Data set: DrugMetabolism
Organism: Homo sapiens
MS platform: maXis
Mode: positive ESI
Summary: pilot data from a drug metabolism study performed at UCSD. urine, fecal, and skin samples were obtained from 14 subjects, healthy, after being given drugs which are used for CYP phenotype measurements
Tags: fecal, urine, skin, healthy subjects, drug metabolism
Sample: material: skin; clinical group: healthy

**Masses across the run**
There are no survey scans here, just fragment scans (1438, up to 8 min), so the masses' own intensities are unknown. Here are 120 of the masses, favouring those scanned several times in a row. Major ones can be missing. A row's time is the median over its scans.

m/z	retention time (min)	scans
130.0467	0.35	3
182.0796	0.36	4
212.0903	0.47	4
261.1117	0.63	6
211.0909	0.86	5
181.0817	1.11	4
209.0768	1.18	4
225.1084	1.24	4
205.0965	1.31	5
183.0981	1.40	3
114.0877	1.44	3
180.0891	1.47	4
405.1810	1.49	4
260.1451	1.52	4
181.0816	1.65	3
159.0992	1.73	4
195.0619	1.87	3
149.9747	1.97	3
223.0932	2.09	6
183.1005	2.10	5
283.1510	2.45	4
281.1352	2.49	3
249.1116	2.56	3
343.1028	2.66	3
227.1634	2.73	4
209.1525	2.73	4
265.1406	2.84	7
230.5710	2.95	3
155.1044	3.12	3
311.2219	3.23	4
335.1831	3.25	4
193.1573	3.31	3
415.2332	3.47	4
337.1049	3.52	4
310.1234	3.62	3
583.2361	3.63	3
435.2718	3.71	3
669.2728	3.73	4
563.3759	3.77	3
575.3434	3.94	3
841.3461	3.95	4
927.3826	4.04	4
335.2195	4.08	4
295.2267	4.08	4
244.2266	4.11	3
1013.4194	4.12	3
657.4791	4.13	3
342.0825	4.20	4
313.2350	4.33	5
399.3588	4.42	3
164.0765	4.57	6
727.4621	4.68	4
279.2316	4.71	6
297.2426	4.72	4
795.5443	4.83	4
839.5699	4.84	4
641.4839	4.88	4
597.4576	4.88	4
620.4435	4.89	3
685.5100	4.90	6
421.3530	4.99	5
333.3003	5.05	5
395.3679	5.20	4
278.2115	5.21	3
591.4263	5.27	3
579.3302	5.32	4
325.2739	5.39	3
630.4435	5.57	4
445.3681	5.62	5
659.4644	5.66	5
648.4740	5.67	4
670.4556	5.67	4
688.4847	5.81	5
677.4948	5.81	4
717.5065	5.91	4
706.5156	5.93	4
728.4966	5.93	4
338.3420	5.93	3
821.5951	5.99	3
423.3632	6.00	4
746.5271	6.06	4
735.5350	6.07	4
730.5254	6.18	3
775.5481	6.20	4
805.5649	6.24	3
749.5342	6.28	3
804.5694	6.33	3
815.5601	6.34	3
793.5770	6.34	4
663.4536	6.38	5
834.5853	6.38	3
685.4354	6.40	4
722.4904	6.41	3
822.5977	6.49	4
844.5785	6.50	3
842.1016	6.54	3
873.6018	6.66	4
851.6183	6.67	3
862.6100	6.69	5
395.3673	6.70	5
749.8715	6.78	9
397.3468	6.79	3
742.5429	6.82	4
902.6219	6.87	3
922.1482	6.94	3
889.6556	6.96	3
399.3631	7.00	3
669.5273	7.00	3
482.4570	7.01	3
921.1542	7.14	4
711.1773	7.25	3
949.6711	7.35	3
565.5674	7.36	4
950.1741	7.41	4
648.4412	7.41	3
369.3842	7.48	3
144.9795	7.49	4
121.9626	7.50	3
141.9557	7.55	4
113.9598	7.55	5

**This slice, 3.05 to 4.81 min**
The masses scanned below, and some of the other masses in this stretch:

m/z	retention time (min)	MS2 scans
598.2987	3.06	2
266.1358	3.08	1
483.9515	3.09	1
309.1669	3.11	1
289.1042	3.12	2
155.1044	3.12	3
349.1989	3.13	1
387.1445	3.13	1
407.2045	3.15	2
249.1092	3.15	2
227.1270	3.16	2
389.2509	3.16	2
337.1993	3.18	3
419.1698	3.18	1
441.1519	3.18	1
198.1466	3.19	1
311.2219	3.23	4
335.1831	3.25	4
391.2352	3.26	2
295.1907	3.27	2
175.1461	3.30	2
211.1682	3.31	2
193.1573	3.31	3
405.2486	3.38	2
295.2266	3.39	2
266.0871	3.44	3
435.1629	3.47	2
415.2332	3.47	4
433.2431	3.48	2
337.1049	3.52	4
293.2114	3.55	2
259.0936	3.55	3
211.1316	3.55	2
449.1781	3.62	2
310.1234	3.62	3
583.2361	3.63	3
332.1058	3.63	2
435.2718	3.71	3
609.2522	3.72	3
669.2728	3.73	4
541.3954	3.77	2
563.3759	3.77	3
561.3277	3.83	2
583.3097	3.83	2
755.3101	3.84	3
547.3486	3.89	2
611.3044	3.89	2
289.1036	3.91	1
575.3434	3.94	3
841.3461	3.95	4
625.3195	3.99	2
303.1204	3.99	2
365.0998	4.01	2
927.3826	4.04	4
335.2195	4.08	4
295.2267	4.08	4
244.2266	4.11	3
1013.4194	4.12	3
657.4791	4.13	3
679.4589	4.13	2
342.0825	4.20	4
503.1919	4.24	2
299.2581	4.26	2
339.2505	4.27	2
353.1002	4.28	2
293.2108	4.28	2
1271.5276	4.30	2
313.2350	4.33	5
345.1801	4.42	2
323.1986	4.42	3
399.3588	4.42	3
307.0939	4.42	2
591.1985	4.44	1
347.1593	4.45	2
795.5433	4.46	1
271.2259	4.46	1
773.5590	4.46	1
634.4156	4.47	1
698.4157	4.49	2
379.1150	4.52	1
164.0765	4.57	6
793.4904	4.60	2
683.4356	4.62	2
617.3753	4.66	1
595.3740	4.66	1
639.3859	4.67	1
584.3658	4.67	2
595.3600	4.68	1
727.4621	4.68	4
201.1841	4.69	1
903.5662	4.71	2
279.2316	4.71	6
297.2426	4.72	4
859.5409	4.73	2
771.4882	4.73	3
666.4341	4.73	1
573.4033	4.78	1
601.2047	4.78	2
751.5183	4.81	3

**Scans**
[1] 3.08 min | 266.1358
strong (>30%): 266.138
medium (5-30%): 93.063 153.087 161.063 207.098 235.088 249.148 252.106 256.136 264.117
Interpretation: Tentative composition C12H21NNaO4+. This ion alone may not settle the call.

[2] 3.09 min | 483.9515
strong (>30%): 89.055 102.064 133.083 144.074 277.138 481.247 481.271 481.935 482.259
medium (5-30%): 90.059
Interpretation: By mass alone: 144.074 C5H10N3O2+, 102.064 C3H8N3O+.

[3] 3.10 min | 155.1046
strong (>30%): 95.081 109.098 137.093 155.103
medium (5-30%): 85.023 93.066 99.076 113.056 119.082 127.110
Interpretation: Precursor loses H2O to 137.093, CO to 127.110.

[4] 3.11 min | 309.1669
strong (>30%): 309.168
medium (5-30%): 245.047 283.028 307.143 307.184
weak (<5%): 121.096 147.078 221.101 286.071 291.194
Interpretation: Tentative composition C17H25O5+. The call may need more than this one scan.

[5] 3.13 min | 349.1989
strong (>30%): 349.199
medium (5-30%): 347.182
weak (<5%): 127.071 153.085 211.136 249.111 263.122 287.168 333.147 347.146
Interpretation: Composition C20H29O5+; not identified further. This scan alone may not settle the call.

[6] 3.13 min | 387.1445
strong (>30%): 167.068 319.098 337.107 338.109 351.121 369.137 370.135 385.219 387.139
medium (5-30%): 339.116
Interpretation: Ion C21H23O7+, likely [M+H]+ of C21H22O7; structure open. (p = 0.82).
Peak assignments:
  387.139: C21H23O7+ (precursor)
  351.121: C21H19O5+ (2 H2O lost)
  337.107: C20H17O5+
  319.098: C20H15O4+
  167.068: C9H11O3+
Ranked candidates for C21H22O7 [M+H]+:
  COc1cc(C2Oc3c(OC)cc(C=CC=O)cc3C2CO)cc(OC)c1O: 35%
  something else: 65%

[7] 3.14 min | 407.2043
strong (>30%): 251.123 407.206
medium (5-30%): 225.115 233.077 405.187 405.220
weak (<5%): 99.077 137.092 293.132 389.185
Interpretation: Tentative composition C22H31O7+. This scan alone may not settle the call.

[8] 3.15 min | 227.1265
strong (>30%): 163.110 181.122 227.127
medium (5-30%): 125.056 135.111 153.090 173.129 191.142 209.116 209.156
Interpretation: Tentative composition C12H19O4+. May be an in-source fragment. (p = 0.89).
Peak assignments:
  227.127: C12H19O4+ (precursor)
  209.116: C12H17O3+ (H2O lost)
  181.122: C11H17O2+ (CH2O2 lost)
  163.110: C11H15O+ (CH2O2 + H2O lost)
  153.090: C9H13O2+ (C3H6O2 lost)

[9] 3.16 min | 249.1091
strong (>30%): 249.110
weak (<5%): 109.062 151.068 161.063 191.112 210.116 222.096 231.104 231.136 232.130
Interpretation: Composition C12H18NaO4+; not identified further. This ion alone may not settle the call.

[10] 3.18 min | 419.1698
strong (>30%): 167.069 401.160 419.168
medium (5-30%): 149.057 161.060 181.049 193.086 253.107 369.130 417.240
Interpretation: Ion C22H27O8+, likely [M+H]+ of C22H26O8; structure open. (p = 0.90).
Peak assignments:
  419.168: C22H27O8+ (precursor)
  401.160: C22H25O7+ (H2O lost)
  369.130: C21H21O6+
  253.107: C13H17O5+
  193.086: C11H13O3+
  181.049: C9H9O4+
  167.069: C9H11O3+
  161.060: C10H9O2+
Ranked candidates:
  syringaresinol, COc1cc(C2OCC3C(c4cc(OC)c(O)c(OC)c4)OCC23)cc(OC)c1O as [M+H]+: 14%
  COc1cc(C2OC(c3cc(OC)c(O)c(OC)c3)C(CO)C2CO)cc(OC)c1O as [M+H-H2O]+: 4%
  something else: 82%

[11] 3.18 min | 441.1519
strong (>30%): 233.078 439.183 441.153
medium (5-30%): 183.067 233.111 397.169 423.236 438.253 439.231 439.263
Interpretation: Appears at about the same time as scan 10, and the two masses fit one molecule, C22H26O8, as [M+H]+ there and [M+Na]+ here. The ion is then C22H26NaO8+.

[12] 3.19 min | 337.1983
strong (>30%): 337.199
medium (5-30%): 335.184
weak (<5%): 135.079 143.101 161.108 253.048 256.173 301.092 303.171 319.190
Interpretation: No confident match or formula.

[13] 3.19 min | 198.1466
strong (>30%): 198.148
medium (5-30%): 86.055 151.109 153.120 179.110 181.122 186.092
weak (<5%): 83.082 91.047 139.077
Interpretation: Composition C11H20NO2+; not identified further. This scan alone may not settle the call.

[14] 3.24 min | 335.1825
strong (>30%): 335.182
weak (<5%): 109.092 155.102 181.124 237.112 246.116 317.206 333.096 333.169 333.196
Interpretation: Tentative composition C17H28NaO5+. This ion alone may not settle the call.

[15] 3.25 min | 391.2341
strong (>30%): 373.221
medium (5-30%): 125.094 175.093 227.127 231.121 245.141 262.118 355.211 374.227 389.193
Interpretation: Tentative composition C19H35O8+.
Peak assignments:
  373.221: C19H33O7+ (H2O lost)
  355.211: C19H31O6+ (2 H2O lost)
  231.121: C11H19O5+
  227.127: C12H19O4+
  125.094: C8H13O+

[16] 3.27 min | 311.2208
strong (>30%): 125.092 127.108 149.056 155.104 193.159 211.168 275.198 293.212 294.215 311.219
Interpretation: Composition C18H31O4+; not identified further. (p = 0.99).
Peak assignments:
  311.219: C18H31O4+ (precursor)
  293.212: C18H29O3+ (H2O lost)
  275.198: C18H27O2+ (2 H2O lost)
  211.168: C13H23O2+
  193.159: C13H21O+

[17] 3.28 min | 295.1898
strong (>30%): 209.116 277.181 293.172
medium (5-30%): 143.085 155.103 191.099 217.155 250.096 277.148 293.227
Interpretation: Tentative composition C17H27O4+. (p = 0.63).
Peak assignments:
  277.181: C17H25O3+ (H2O lost)
  209.116: C12H17O3+ (C5H10O lost)
  143.085: C11H11+

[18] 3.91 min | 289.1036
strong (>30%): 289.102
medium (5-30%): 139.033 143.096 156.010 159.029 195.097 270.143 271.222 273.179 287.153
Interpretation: Tentative composition C12H21N2O2S2+.

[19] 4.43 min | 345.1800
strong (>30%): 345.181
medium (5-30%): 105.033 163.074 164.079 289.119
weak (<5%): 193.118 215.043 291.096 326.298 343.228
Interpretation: Tentative composition C19H25N2O4+. (p = 0.59).
Peak assignments:
  345.181: C19H25N2O4+ (precursor)
  289.119: C15H17N2O4+ (C4H8 lost)
  215.043: C11H7N2O3+
  193.118: C7H17N2O4+
  163.074: C10H11O2+
  105.033: C7H5O+

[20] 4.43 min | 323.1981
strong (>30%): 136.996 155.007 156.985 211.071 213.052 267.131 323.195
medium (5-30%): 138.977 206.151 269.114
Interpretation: Tentative composition C15H32O5P+. This scan alone may not settle the call. Some main peaks are unassigned, so the spectrum may be mixed.

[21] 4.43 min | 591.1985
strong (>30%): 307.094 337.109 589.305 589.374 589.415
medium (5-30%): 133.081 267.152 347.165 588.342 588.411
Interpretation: Composition C34H32NaO8+; not identified further. This scan alone may not settle the call.

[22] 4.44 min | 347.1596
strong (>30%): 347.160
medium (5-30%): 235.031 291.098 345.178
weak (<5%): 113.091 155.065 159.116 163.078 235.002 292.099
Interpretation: Tentative composition C14H29NaO6P+. This scan alone may not settle the call. (p = 0.79).
Peak assignments:
  347.160: C14H29NaO6P+ (precursor)
  291.098: C10H21NaO6P+ (C4H8 lost)
  235.031: C6H13NaO6P+
  159.116: C12H15+

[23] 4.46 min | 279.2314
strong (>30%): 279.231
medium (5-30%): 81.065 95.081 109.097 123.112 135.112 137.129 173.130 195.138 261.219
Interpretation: Composition C18H31O2+; not identified further. This scan alone may not settle the call.

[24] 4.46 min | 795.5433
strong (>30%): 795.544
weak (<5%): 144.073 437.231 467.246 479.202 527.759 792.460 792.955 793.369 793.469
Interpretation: Composition C39H80NaO14+; not identified further. This ion alone may not settle the call.

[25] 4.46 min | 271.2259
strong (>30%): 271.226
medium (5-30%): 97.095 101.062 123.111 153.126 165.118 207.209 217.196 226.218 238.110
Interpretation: Tentative composition C16H31O3+.

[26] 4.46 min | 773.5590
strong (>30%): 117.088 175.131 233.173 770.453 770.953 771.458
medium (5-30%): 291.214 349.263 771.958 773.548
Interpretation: Tentative composition C39H81O14+. Some main peaks are unassigned, so the spectrum may be mixed.

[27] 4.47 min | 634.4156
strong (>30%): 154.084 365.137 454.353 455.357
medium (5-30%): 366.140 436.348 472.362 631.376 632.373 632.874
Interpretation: Precursor loses C6H10O5 to 472.362, C6H12O6 to 454.353.

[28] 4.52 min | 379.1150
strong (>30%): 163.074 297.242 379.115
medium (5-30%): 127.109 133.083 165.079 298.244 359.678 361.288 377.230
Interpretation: Tentative composition C20H20NaO6+.

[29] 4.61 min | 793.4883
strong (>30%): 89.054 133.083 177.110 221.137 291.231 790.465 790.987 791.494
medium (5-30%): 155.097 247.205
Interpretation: Not annotated.

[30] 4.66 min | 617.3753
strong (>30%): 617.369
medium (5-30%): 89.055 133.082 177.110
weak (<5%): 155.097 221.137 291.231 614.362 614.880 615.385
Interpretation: Tentative composition C28H57O14+. This scan alone may not settle the call.

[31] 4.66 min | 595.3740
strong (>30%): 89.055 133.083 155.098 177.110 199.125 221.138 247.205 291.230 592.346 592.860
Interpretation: Ion C31H56NaO9+, likely [M+Na]+ of C31H56O9; structure open.

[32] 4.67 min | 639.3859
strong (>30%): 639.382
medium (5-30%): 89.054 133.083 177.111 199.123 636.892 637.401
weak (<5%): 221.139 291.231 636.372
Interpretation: Unassigned.

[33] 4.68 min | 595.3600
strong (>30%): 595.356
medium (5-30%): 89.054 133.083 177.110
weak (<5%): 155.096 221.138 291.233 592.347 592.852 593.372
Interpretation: No confident match or formula.

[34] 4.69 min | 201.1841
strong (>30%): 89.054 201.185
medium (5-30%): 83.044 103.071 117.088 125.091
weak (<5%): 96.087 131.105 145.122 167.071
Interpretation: Tentative composition C12H25O2+.

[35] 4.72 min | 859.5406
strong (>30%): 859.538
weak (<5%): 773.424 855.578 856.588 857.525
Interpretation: Tentative composition C43H80NaO15+. This scan alone may not settle the call.

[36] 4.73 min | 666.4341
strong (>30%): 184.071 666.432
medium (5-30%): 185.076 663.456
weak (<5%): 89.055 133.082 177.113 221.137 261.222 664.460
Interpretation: Likely the lipid PC 25:1;O2 (C33H64NO10P, [M+H]+). (p = 0.80).
Peak assignments:
  666.432: C33H65NO10P+ (precursor)
  221.137: C10H21O5+
  184.071: C5H15NO4P+

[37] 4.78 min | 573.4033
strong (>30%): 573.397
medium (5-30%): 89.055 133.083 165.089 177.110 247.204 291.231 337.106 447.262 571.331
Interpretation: Tentative composition C31H57O9+. This scan alone may not settle the call.

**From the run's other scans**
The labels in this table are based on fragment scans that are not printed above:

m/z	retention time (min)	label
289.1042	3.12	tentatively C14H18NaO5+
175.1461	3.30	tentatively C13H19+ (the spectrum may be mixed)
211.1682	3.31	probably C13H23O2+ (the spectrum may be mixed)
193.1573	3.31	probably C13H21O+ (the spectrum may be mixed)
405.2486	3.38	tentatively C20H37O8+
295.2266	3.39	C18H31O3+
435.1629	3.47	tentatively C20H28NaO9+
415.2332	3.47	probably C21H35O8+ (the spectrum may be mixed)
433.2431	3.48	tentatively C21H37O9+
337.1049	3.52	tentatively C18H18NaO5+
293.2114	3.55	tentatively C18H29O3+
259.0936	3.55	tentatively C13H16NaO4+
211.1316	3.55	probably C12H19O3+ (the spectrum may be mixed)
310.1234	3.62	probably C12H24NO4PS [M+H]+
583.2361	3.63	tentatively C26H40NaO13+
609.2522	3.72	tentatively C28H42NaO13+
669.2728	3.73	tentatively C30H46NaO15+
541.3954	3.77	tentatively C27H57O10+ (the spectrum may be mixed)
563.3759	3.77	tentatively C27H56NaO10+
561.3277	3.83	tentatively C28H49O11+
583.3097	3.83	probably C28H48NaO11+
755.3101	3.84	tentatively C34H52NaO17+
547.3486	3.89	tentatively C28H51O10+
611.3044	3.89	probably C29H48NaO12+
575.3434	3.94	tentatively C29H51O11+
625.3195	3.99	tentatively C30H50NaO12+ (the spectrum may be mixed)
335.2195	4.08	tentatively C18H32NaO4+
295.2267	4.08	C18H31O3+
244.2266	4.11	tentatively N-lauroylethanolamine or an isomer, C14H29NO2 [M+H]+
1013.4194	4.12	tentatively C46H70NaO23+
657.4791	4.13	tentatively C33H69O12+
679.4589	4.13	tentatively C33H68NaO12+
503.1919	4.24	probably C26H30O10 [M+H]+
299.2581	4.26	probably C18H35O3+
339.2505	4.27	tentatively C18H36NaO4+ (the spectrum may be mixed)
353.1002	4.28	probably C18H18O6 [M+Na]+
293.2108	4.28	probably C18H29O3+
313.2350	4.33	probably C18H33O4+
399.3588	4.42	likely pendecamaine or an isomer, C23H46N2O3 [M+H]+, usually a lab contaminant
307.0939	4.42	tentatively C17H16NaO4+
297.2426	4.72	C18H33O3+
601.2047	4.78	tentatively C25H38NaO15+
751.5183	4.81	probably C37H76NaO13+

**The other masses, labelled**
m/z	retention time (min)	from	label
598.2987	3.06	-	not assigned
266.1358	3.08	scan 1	tentatively C12H21NNaO4+
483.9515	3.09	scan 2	not assigned
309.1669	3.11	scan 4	tentatively C17H25O5+
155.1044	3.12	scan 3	not assigned
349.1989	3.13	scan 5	probably C20H29O5+
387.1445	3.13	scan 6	probably C21H22O7 [M+H]+
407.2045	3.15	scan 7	tentatively C22H31O7+
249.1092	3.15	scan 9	probably C12H18NaO4+
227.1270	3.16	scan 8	tentatively C12H19O4+
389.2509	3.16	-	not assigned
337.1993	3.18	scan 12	not assigned
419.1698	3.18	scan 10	probably C22H26O8 [M+H]+
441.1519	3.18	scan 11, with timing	probably [M+Na]+ of the molecule that gives 419.1698 (C22H26O8)
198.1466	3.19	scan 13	probably C11H20NO2+
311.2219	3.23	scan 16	C18H31O4+
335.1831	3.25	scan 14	tentatively C17H28NaO5+
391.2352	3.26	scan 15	tentatively C19H35O8+
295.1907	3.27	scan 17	tentatively C17H27O4+
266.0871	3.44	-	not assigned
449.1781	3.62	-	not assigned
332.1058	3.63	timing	probably [M+Na]+ of the molecule that gives 310.1234 (C12H24NO4PS)
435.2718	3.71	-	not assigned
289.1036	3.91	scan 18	tentatively C12H21N2O2S2+
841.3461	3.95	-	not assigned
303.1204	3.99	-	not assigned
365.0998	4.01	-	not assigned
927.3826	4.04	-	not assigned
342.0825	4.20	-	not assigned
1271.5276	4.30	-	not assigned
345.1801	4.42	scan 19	tentatively C19H25N2O4+
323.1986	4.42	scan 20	tentatively C15H32O5P+ (the spectrum may be mixed)
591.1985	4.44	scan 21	probably C34H32NaO8+
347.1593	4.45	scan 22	tentatively C14H29NaO6P+
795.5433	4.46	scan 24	probably C39H80NaO14+
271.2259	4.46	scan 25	tentatively C16H31O3+
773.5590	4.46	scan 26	tentatively C39H81O14+ (the spectrum may be mixed)
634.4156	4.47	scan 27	not assigned
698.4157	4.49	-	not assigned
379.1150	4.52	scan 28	tentatively C20H20NaO6+
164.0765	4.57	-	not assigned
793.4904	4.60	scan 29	not assigned
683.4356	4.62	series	probably a PEG-type polymer or detergent, one of a series with steps of C2H4O
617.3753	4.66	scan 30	tentatively C28H57O14+, in a PEG-type series, so probably a contaminant
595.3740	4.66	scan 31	probably C31H56O9 [M+Na]+
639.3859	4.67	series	probably a PEG-type polymer or detergent, one of a series with steps of C2H4O
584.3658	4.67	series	probably a PEG-type polymer or detergent, one of a series with steps of C2H4O
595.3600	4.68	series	probably a PEG-type polymer or detergent, one of a series with steps of C2H4O
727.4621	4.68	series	probably a PEG-type polymer or detergent, one of a series with steps of C2H4O
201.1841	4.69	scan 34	tentatively C12H25O2+
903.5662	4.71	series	probably a PEG-type polymer or detergent, one of a series with steps of C2H4O
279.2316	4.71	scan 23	probably C18H31O2+
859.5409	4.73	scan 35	tentatively C43H80NaO15+, in a PEG-type series, so probably a contaminant
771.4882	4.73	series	probably a PEG-type polymer or detergent, one of a series with steps of C2H4O
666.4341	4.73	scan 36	likely PC 25:1;O2, C33H64NO10P [M+H]+
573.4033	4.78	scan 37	tentatively C31H57O9+

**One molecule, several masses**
- At 3.18 min, 2 masses probably come from one molecule, C22H26O8: 419.1698 [M+H]+ and 441.1519 [M+Na]+.
- At 3.62 min, 2 masses probably come from one molecule, C12H24NO4PS: 310.1234 [M+H]+ and 332.1058 [M+Na]+.